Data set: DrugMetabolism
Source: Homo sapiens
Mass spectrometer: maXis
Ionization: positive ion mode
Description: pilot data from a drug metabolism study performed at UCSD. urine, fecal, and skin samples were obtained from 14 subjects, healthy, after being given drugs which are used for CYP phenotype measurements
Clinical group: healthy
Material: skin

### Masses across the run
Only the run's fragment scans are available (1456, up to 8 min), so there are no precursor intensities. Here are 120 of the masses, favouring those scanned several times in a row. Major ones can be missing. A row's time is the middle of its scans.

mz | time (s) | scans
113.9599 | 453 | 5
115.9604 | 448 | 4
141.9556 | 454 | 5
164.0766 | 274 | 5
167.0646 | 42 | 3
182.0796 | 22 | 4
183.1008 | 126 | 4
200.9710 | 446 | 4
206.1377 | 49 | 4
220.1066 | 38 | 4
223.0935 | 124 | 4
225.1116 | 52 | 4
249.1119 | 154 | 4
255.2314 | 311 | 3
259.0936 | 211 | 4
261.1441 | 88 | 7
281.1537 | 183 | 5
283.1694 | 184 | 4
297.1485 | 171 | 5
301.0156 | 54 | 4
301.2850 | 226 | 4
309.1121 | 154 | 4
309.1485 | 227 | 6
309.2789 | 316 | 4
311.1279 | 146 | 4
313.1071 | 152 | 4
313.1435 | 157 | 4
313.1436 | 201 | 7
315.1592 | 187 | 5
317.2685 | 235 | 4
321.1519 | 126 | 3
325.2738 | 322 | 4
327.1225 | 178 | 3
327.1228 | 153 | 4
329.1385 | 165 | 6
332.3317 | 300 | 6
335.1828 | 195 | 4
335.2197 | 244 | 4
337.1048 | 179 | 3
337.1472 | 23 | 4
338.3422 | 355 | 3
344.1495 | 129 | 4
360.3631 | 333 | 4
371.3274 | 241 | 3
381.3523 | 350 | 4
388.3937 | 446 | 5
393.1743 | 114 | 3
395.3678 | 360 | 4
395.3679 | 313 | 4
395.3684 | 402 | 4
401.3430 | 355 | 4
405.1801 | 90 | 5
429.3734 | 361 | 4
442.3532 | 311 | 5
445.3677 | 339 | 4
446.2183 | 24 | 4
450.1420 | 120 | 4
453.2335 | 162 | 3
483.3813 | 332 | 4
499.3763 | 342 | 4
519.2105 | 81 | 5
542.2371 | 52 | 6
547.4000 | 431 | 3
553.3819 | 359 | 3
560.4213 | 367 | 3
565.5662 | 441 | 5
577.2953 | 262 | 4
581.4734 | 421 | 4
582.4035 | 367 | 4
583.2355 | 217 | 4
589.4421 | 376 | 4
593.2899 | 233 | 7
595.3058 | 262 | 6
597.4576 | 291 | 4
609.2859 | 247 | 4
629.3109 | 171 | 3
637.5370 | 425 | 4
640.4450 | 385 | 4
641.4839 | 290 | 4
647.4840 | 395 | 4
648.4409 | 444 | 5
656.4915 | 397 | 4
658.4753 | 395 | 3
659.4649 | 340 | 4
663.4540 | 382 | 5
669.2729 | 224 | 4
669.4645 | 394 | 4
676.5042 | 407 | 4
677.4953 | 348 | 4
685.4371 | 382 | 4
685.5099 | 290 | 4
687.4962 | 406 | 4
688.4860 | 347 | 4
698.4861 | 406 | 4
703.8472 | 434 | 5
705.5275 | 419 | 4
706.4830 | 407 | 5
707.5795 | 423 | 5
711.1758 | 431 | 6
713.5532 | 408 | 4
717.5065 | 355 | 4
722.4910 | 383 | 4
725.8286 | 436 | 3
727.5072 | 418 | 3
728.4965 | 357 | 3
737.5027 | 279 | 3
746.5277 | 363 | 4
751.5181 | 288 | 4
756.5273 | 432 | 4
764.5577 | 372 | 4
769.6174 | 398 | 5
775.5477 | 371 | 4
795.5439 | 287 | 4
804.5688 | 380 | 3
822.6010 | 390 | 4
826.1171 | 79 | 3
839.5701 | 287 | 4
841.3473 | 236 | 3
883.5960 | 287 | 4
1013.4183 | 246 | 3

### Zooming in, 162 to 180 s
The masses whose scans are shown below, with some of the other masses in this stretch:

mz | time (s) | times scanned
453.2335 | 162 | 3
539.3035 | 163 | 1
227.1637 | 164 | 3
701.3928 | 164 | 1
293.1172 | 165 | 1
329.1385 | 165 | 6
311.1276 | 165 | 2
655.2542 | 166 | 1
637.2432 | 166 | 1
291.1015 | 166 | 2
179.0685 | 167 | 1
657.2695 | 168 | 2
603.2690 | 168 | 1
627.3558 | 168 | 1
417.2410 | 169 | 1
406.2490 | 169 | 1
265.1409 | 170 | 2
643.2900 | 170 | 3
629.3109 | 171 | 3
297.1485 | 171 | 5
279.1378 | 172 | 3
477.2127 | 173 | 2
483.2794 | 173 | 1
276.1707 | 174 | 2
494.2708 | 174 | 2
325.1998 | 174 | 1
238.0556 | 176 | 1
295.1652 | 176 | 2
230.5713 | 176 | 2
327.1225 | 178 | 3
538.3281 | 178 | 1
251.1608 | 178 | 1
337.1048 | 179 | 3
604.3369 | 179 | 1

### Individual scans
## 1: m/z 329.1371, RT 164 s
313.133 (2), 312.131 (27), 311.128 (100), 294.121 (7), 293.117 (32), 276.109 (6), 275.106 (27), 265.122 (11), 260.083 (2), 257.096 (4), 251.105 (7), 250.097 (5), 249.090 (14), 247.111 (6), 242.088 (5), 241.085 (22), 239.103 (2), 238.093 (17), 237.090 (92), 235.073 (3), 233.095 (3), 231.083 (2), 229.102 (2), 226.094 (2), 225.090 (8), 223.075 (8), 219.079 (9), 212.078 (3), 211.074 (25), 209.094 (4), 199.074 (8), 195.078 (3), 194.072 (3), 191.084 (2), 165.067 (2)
The ion is C19H21O5+.
Fragment ions:
- m/z 311.128 C19H19O4+ (H2O lost)
- m/z 293.117 C19H17O3+ (2 H2O lost)
- m/z 275.106 C19H15O2+ (3 H2O lost)
- m/z 265.122 C18H17O2+ (CH2O2 + H2O lost)
- m/z 257.096 C19H13O+
- m/z 251.105 C17H15O2+ (C2H6O3 lost)
- m/z 249.090 C17H13O2+
- m/z 247.111 C18H15O+
- m/z 241.085 C15H13O3+ (C4H8O2 lost)
- m/z 237.090 C16H13O2+ (C3H8O3 lost)
- m/z 225.090 C15H13O2+
- m/z 223.075 C15H11O2+
- m/z 219.079 C16H11O+
- m/z 211.074 C14H11O2+
- m/z 209.094 C15H13O+
- m/z 199.074 C13H11O2+

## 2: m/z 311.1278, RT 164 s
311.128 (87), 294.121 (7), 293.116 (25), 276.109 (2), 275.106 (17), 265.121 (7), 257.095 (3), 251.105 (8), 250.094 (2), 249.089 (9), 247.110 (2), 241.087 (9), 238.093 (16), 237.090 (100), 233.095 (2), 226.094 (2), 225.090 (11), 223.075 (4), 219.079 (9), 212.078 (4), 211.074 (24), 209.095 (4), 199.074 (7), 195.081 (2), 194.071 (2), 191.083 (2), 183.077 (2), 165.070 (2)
Ion C19H19O4+, likely [M+H]+ of C19H18O4; structure open.
Possible structures for C19H18O4 [M+H]+ (probability):
- O=C1CCc2ccc(O)c(c2)-c2cc(ccc2O)CCC2OC12 0.18
- O=C1C=CCCc2ccc(O)c(c2)-c2cc(ccc2O)CC1O 0.07
- O=C1Cc2ccc(O)c(c2)-c2cc(ccc2O)CCCC2OC12 0.05
- O=C1C=CC(O)Cc2ccc(O)c(c2)-c2cc(ccc2O)CC1 0.03
- other 0.67
Fragment ions:
- m/z 311.128 precursor
- m/z 293.116 C19H17O3+ (H2O lost)
- m/z 275.106 C19H15O2+ (2 H2O lost)
- m/z 265.121 C18H17O2+ (CH2O2 lost)
- m/z 251.105 C17H15O2+ (C2H4O2 lost)
- m/z 249.089 C17H13O2+ (C2H6O2 lost)
- m/z 241.087 C15H13O3+ (C4H6O lost)
- m/z 237.090 C16H13O2+ (C3H6O2 lost)
- m/z 225.090 C15H13O2+ (C4H6O2 lost)
- m/z 219.079 C16H11O+ (C3H8O3 lost)
- m/z 211.074 C14H11O2+
- m/z 209.095 C15H13O+
- m/z 199.074 C13H11O2+

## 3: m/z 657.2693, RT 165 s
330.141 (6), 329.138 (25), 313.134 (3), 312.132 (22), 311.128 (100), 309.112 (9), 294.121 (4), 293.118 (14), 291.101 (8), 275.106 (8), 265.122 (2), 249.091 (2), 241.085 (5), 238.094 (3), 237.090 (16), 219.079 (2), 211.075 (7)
The ion is C38H41O10+.
Fragment ions:
- m/z 329.138 C19H21O5+
- m/z 311.128 C19H19O4+
- m/z 309.112 C19H17O4+
- m/z 293.118 C19H17O3+
- m/z 291.101 C19H15O3+
- m/z 275.106 C19H15O2+
- m/z 241.085 C15H13O3+
- m/z 237.090 C16H13O2+
- m/z 211.075 C14H11O2+

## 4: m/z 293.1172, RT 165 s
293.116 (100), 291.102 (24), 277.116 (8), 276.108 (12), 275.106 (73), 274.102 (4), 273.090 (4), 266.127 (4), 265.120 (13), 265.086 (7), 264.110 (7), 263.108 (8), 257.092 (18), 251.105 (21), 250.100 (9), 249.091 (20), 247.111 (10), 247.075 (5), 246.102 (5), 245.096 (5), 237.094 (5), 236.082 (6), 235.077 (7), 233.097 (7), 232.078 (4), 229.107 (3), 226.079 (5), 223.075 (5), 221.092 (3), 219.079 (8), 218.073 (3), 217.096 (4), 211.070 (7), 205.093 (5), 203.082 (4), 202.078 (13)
Elutes with scan 2, and together they fit one molecule, C19H18O4, as [M+H]+ there and [M+H-H2O]+ here. That would make the ion C19H17O3+.
Fragment ions:
- m/z 293.116 precursor
- m/z 275.106 C19H15O2+ (H2O lost)
- m/z 265.120 C18H17O2+ (CO lost)
- m/z 265.086 C17H13O3+ (C2H4 lost)
- m/z 257.092 C19H13O+ (2 H2O lost)
- m/z 251.105 C17H15O2+ (C2H2O lost)
- m/z 249.091 C17H13O2+ (C2H4O lost)
- m/z 247.111 C18H15O+ (CH2O2 lost)
- m/z 247.075 C17H11O2+ (C2H6O lost)
- m/z 245.096 C18H13O+ (CH4O2 lost)
- m/z 233.097 C17H13O+ (C2H4O2 lost)
- m/z 223.075 C15H11O2+ (C4H6O lost)
- m/z 219.079 C16H11O+ (C3H6O2 lost)

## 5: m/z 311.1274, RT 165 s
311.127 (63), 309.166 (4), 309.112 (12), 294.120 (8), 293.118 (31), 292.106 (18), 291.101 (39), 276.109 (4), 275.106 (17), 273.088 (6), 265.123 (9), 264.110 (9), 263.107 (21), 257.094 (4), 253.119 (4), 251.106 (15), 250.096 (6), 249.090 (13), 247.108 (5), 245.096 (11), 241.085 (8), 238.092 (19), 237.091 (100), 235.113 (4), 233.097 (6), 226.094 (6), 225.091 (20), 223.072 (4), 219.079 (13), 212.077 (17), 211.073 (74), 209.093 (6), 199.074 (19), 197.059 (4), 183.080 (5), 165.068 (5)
The ion is C19H19O4+.
Fragment ions:
- m/z 311.127 precursor
- m/z 293.118 C19H17O3+ (H2O lost)
- m/z 275.106 C19H15O2+ (2 H2O lost)
- m/z 265.123 C18H17O2+ (CH2O2 lost)
- m/z 263.107 C18H15O2+ (CH4O2 lost)
- m/z 257.094 C19H13O+ (3 H2O lost)
- m/z 251.106 C17H15O2+ (C2H4O2 lost)
- m/z 249.090 C17H13O2+ (C2H6O2 lost)
- m/z 247.108 C18H15O+ (CH2O2 + H2O lost)
- m/z 245.096 C18H13O+
- m/z 241.085 C15H13O3+ (C4H6O lost)
- m/z 237.091 C16H13O2+ (C3H6O2 lost)
- m/z 233.097 C17H13O+ (C2H6O3 lost)
- m/z 225.091 C15H13O2+ (C4H6O2 lost)
- m/z 223.072 C15H11O2+ (C4H8O2 lost)
- m/z 219.079 C16H11O+ (C3H8O3 lost)
- m/z 211.073 C14H11O2+
- m/z 209.093 C15H13O+
- m/z 199.074 C13H11O2+
- m/z 183.080 C13H11O+
- m/z 165.068 C13H9+

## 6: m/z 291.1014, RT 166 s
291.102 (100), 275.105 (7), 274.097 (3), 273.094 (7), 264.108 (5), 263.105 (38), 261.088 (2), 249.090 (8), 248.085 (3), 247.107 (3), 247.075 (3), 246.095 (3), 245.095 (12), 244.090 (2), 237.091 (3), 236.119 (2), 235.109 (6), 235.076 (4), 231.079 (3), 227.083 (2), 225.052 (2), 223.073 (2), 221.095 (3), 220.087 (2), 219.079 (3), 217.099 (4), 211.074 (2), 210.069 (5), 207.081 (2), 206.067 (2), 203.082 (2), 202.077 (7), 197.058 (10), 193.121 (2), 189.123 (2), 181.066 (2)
The ion is C19H15O3+.
Fragment ions:
- m/z 291.102 precursor
- m/z 263.105 C18H15O2+ (CO lost)
- m/z 261.088 C18H13O2+ (CH2O lost)
- m/z 249.090 C17H13O2+ (C2H2O lost)
- m/z 247.075 C17H11O2+ (C2H4O lost)
- m/z 245.095 C18H13O+ (CH2O2 lost)
- m/z 237.091 C16H13O2+ (C3H2O lost)
- m/z 235.109 C17H15O+ (C2O2 lost)
- m/z 235.076 C16H11O2+ (C3H4O lost)
- m/z 231.079 C17H11O+ (C2H4O2 lost)
- m/z 227.083 C18H11+ (CH2O2 + H2O lost)
- m/z 225.052 C14H9O3+ (C5H6 lost)
- m/z 223.073 C15H11O2+ (C4H4O lost)
- m/z 221.095 C16H13O+ (C3H2O2 lost)
- m/z 219.079 C16H11O+ (C3H4O2 lost)
- m/z 217.099 C17H13+ (C2H2O3 lost)
- m/z 207.081 C15H11O+ (C4H4O2 lost)
- m/z 197.058 C13H9O2+ (C6H6O lost)
- m/z 181.066 C13H9O+

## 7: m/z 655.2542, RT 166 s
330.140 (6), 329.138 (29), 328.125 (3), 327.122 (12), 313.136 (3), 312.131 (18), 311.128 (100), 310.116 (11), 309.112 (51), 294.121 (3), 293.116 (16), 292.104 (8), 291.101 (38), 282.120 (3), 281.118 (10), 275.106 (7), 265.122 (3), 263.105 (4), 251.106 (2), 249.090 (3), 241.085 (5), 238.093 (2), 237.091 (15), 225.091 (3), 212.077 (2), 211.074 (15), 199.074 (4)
Tentative composition C38H39O10+.
Fragment ions:
- m/z 329.138 C19H21O5+
- m/z 327.122 C19H19O5+
- m/z 311.128 C19H19O4+
- m/z 309.112 C19H17O4+
- m/z 293.116 C19H17O3+
- m/z 291.101 C19H15O3+
- m/z 281.118 C18H17O3+
- m/z 275.106 C19H15O2+
- m/z 241.085 C15H13O3+
- m/z 237.091 C16H13O2+
- m/z 211.074 C14H11O2+
- m/z 199.074 C13H11O2+

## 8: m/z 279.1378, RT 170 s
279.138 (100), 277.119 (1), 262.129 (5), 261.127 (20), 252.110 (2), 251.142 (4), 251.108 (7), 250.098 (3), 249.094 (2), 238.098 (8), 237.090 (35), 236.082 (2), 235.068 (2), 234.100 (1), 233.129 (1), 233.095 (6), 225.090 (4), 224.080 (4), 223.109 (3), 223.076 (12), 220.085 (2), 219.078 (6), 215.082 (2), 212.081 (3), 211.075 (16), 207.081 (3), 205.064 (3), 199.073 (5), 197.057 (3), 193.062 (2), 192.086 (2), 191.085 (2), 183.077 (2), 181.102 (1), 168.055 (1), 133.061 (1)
Tentative composition C19H19O2+.
Fragment ions:
- m/z 279.138 precursor
- m/z 261.127 C19H17O+ (H2O lost)
- m/z 251.142 C18H19O+ (CO lost)
- m/z 251.108 C17H15O2+ (C2H4 lost)
- m/z 237.090 C16H13O2+ (C3H6 lost)
- m/z 233.129 C18H17+ (CH2O2 lost)
- m/z 233.095 C17H13O+ (C2H6O lost)
- m/z 225.090 C15H13O2+ (C4H6 lost)
- m/z 223.109 C16H15O+ (C3H4O lost)
- m/z 223.076 C15H11O2+ (C4H8 lost)
- m/z 219.078 C16H11O+ (C3H8O lost)
- m/z 211.075 C14H11O2+ (C5H8 lost)
- m/z 207.081 C15H11O+ (C4H8O lost)
- m/z 205.064 C15H9O+ (C4H10O lost)
- m/z 199.073 C13H11O2+ (C6H8 lost)
- m/z 197.057 C13H9O2+ (C6H10 lost)
- m/z 193.062 C14H9O+ (C5H10O lost)
- m/z 191.085 C15H11+ (C4H8O2 lost)

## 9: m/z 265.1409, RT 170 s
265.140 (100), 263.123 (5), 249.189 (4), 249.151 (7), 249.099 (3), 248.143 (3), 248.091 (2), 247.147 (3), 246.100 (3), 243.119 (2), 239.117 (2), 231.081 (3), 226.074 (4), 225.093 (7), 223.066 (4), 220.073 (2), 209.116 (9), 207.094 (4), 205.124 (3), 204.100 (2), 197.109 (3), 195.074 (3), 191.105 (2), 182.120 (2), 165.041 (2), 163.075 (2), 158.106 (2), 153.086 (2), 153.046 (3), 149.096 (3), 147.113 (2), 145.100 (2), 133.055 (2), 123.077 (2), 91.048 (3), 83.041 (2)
Tentative composition C15H21O4+. A better scan would help confirm this.

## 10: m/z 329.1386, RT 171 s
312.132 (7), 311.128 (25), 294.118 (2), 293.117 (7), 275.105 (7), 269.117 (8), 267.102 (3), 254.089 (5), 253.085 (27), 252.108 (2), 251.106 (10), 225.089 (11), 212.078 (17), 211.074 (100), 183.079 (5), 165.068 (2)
Tentatively O=C1CCc2ccc(O)c(c2)-c2cc(ccc2O)CC(O)C(O)C1 or a related isomer (C19H20O5, [M+H]+).
Possible structures for C19H20O5 [M+H]+ (probability):
- O=C1CCc2ccc(O)c(c2)-c2cc(ccc2O)CC(O)C(O)C1 0.34
- Casuarinondiol, O=C1CCC(O)Cc2ccc(O)c(c2)-c2cc(ccc2O)CC1O 0.05
- other 0.61
Fragment ions:
- m/z 311.128 C19H19O4+ (H2O lost)
- m/z 293.117 C19H17O3+ (2 H2O lost)
- m/z 275.105 C19H15O2+ (3 H2O lost)
- m/z 269.117 C17H17O3+ (C2H4O2 lost)
- m/z 253.085 C16H13O3+ (C3H8O2 lost)
- m/z 251.106 C17H15O2+ (C2H6O3 lost)
- m/z 225.089 C15H13O2+
- m/z 211.074 C14H11O2+
- m/z 183.079 C13H11O+

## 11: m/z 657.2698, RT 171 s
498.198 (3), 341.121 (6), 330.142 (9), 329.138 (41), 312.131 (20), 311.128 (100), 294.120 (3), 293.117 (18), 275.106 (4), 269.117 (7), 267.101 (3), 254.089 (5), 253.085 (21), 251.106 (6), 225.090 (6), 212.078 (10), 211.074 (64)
Elutes with scan 10, and together they fit one molecule, C19H20O5, as [M+H]+ there and [2M+H]+ here. The ion is then C38H41O10+.
Fragment ions:
- m/z 341.121 C16H21O8+
- m/z 329.138 C19H21O5+
- m/z 311.128 C19H19O4+
- m/z 293.117 C19H17O3+
- m/z 269.117 C17H17O3+
- m/z 253.085 C16H13O3+
- m/z 251.106 C17H15O2+
- m/z 225.090 C15H13O2+
- m/z 211.074 C14H11O2+

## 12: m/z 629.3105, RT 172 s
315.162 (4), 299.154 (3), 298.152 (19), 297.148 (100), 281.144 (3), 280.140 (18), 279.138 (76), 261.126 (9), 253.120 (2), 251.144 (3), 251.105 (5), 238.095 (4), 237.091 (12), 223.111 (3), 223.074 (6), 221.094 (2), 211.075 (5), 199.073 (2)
The ion is C38H45O8+.
Fragment ions:
- m/z 297.148 C19H21O3+
- m/z 279.138 C19H19O2+
- m/z 261.126 C19H17O+
- m/z 251.105 C17H15O2+
- m/z 237.091 C16H13O2+
- m/z 223.074 C15H11O2+
- m/z 211.075 C14H11O2+

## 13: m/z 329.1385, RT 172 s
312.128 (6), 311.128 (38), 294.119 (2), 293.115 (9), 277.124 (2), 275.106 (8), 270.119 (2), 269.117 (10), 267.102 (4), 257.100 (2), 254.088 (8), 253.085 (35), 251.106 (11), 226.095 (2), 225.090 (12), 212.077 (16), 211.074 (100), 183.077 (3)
Tentatively O=C1CCc2ccc(O)c(c2)-c2cc(ccc2O)CC(O)C(O)C1 or a related isomer (C19H20O5, [M+H]+).
Possible structures for C19H20O5 [M+H]+ (probability):
- O=C1CCc2ccc(O)c(c2)-c2cc(ccc2O)CC(O)C(O)C1 0.34
- Casuarinondiol, O=C1CCC(O)Cc2ccc(O)c(c2)-c2cc(ccc2O)CC1O 0.05
- other 0.61
Fragment ions:
- m/z 311.128 C19H19O4+ (H2O lost)
- m/z 293.115 C19H17O3+ (2 H2O lost)
- m/z 275.106 C19H15O2+ (3 H2O lost)
- m/z 269.117 C17H17O3+ (C2H4O2 lost)
- m/z 253.085 C16H13O3+ (C3H8O2 lost)
- m/z 251.106 C17H15O2+ (C2H6O3 lost)
- m/z 225.090 C15H13O2+
- m/z 211.074 C14H11O2+

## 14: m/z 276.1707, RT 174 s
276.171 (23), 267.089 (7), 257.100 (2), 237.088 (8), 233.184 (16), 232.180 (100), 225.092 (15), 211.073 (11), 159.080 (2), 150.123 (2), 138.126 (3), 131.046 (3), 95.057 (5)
The ion is C15H22N3O2+. A better scan would help confirm this.
Possible structures for C15H21N3O2 [M+H]+ (probability):
- CCCCCc1cccn1C(Cc1cnc[nH]1)C(=O)O (in silico) 0.10
- other 0.90
Fragment ions:
- m/z 276.171 precursor
- m/z 232.180 C14H22N3+ (CO2 lost)

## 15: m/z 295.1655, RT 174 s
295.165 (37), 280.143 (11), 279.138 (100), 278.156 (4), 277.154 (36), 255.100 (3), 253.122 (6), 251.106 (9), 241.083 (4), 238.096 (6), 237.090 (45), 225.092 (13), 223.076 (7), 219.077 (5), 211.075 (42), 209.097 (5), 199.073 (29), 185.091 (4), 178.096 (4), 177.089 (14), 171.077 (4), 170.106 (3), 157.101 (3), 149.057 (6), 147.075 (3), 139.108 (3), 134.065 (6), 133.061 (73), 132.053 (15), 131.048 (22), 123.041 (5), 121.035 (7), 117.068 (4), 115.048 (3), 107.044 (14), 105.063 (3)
Tentative composition C15H23N2O4+. A better scan would help confirm this.

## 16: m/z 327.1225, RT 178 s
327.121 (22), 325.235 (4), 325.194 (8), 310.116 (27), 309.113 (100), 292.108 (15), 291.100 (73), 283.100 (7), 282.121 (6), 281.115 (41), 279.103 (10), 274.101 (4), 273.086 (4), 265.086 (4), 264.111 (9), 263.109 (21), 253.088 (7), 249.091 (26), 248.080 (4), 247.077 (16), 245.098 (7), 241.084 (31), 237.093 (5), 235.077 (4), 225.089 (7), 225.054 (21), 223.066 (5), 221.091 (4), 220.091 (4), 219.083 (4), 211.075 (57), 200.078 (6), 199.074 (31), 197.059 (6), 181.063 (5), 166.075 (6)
The ion is C19H19O5+.
Fragment ions:
- m/z 327.121 precursor
- m/z 309.113 C19H17O4+ (H2O lost)
- m/z 291.100 C19H15O3+ (2 H2O lost)
- m/z 281.115 C18H17O3+ (CH2O2 lost)
- m/z 279.103 C18H15O3+ (CH4O2 lost)
- m/z 265.086 C17H13O3+ (C2H6O2 lost)
- m/z 249.091 C17H13O2+ (C2H6O3 lost)
- m/z 241.084 C15H13O3+ (C4H6O2 lost)
- m/z 225.089 C15H13O2+
- m/z 225.054 C14H9O3+
- m/z 211.075 C14H11O2+
- m/z 199.074 C13H11O2+
- m/z 197.059 C13H9O2+
- m/z 181.063 C13H9O+

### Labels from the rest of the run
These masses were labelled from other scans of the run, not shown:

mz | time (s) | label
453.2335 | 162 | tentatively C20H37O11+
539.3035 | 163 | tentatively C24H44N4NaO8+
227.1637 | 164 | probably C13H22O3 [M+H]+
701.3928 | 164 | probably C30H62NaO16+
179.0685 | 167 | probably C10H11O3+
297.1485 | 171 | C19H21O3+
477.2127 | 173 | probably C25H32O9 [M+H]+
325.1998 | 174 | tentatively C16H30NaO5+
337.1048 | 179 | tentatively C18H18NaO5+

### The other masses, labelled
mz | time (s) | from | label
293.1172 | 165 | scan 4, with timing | probably [M+H-2H2O]+ of the molecule that gives 329.1385 (tentatively O=C1CCc2ccc(O)c(c2)-c2cc(ccc2O)CC(O)C(O)C1 or an isomer)
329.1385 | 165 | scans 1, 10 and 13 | tentatively O=C1CCc2ccc(O)c(c2)-c2cc(ccc2O)CC(O)C(O)C1 or an isomer, C19H20O5 [M+H]+
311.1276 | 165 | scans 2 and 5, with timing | probably [M+H-H2O]+ of the molecule that gives 329.1385 (tentatively O=C1CCc2ccc(O)c(c2)-c2cc(ccc2O)CC(O)C(O)C1 or an isomer)
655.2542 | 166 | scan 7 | tentatively C38H39O10+
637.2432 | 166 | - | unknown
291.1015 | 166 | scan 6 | C19H15O3+
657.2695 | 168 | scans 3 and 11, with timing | probably [2M+H]+ of the molecule that gives 329.1385 (tentatively O=C1CCc2ccc(O)c(c2)-c2cc(ccc2O)CC(O)C(O)C1 or an isomer)
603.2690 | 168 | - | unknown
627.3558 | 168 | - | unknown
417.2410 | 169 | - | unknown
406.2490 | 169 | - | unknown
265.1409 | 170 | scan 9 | tentatively C15H21O4+
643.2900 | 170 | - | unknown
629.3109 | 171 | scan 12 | C38H45O8+
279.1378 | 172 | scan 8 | tentatively C19H19O2+
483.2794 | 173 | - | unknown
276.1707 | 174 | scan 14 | probably C15H22N3O2+
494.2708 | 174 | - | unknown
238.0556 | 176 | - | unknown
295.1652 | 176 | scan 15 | tentatively C15H23N2O4+
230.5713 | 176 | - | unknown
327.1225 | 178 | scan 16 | C19H19O5+
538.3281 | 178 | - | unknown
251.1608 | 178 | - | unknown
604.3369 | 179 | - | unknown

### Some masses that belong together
- At 165 s, 4 masses probably come from one molecule, tentatively O=C1CCc2ccc(O)c(c2)-c2cc(ccc2O)CC(O)C(O)C1 or an isomer (C19H20O5): 329.1385 [M+H]+, 311.1276 [M+H-H2O]+, 293.1172 [M+H-2H2O]+ and 657.2695 [2M+H]+.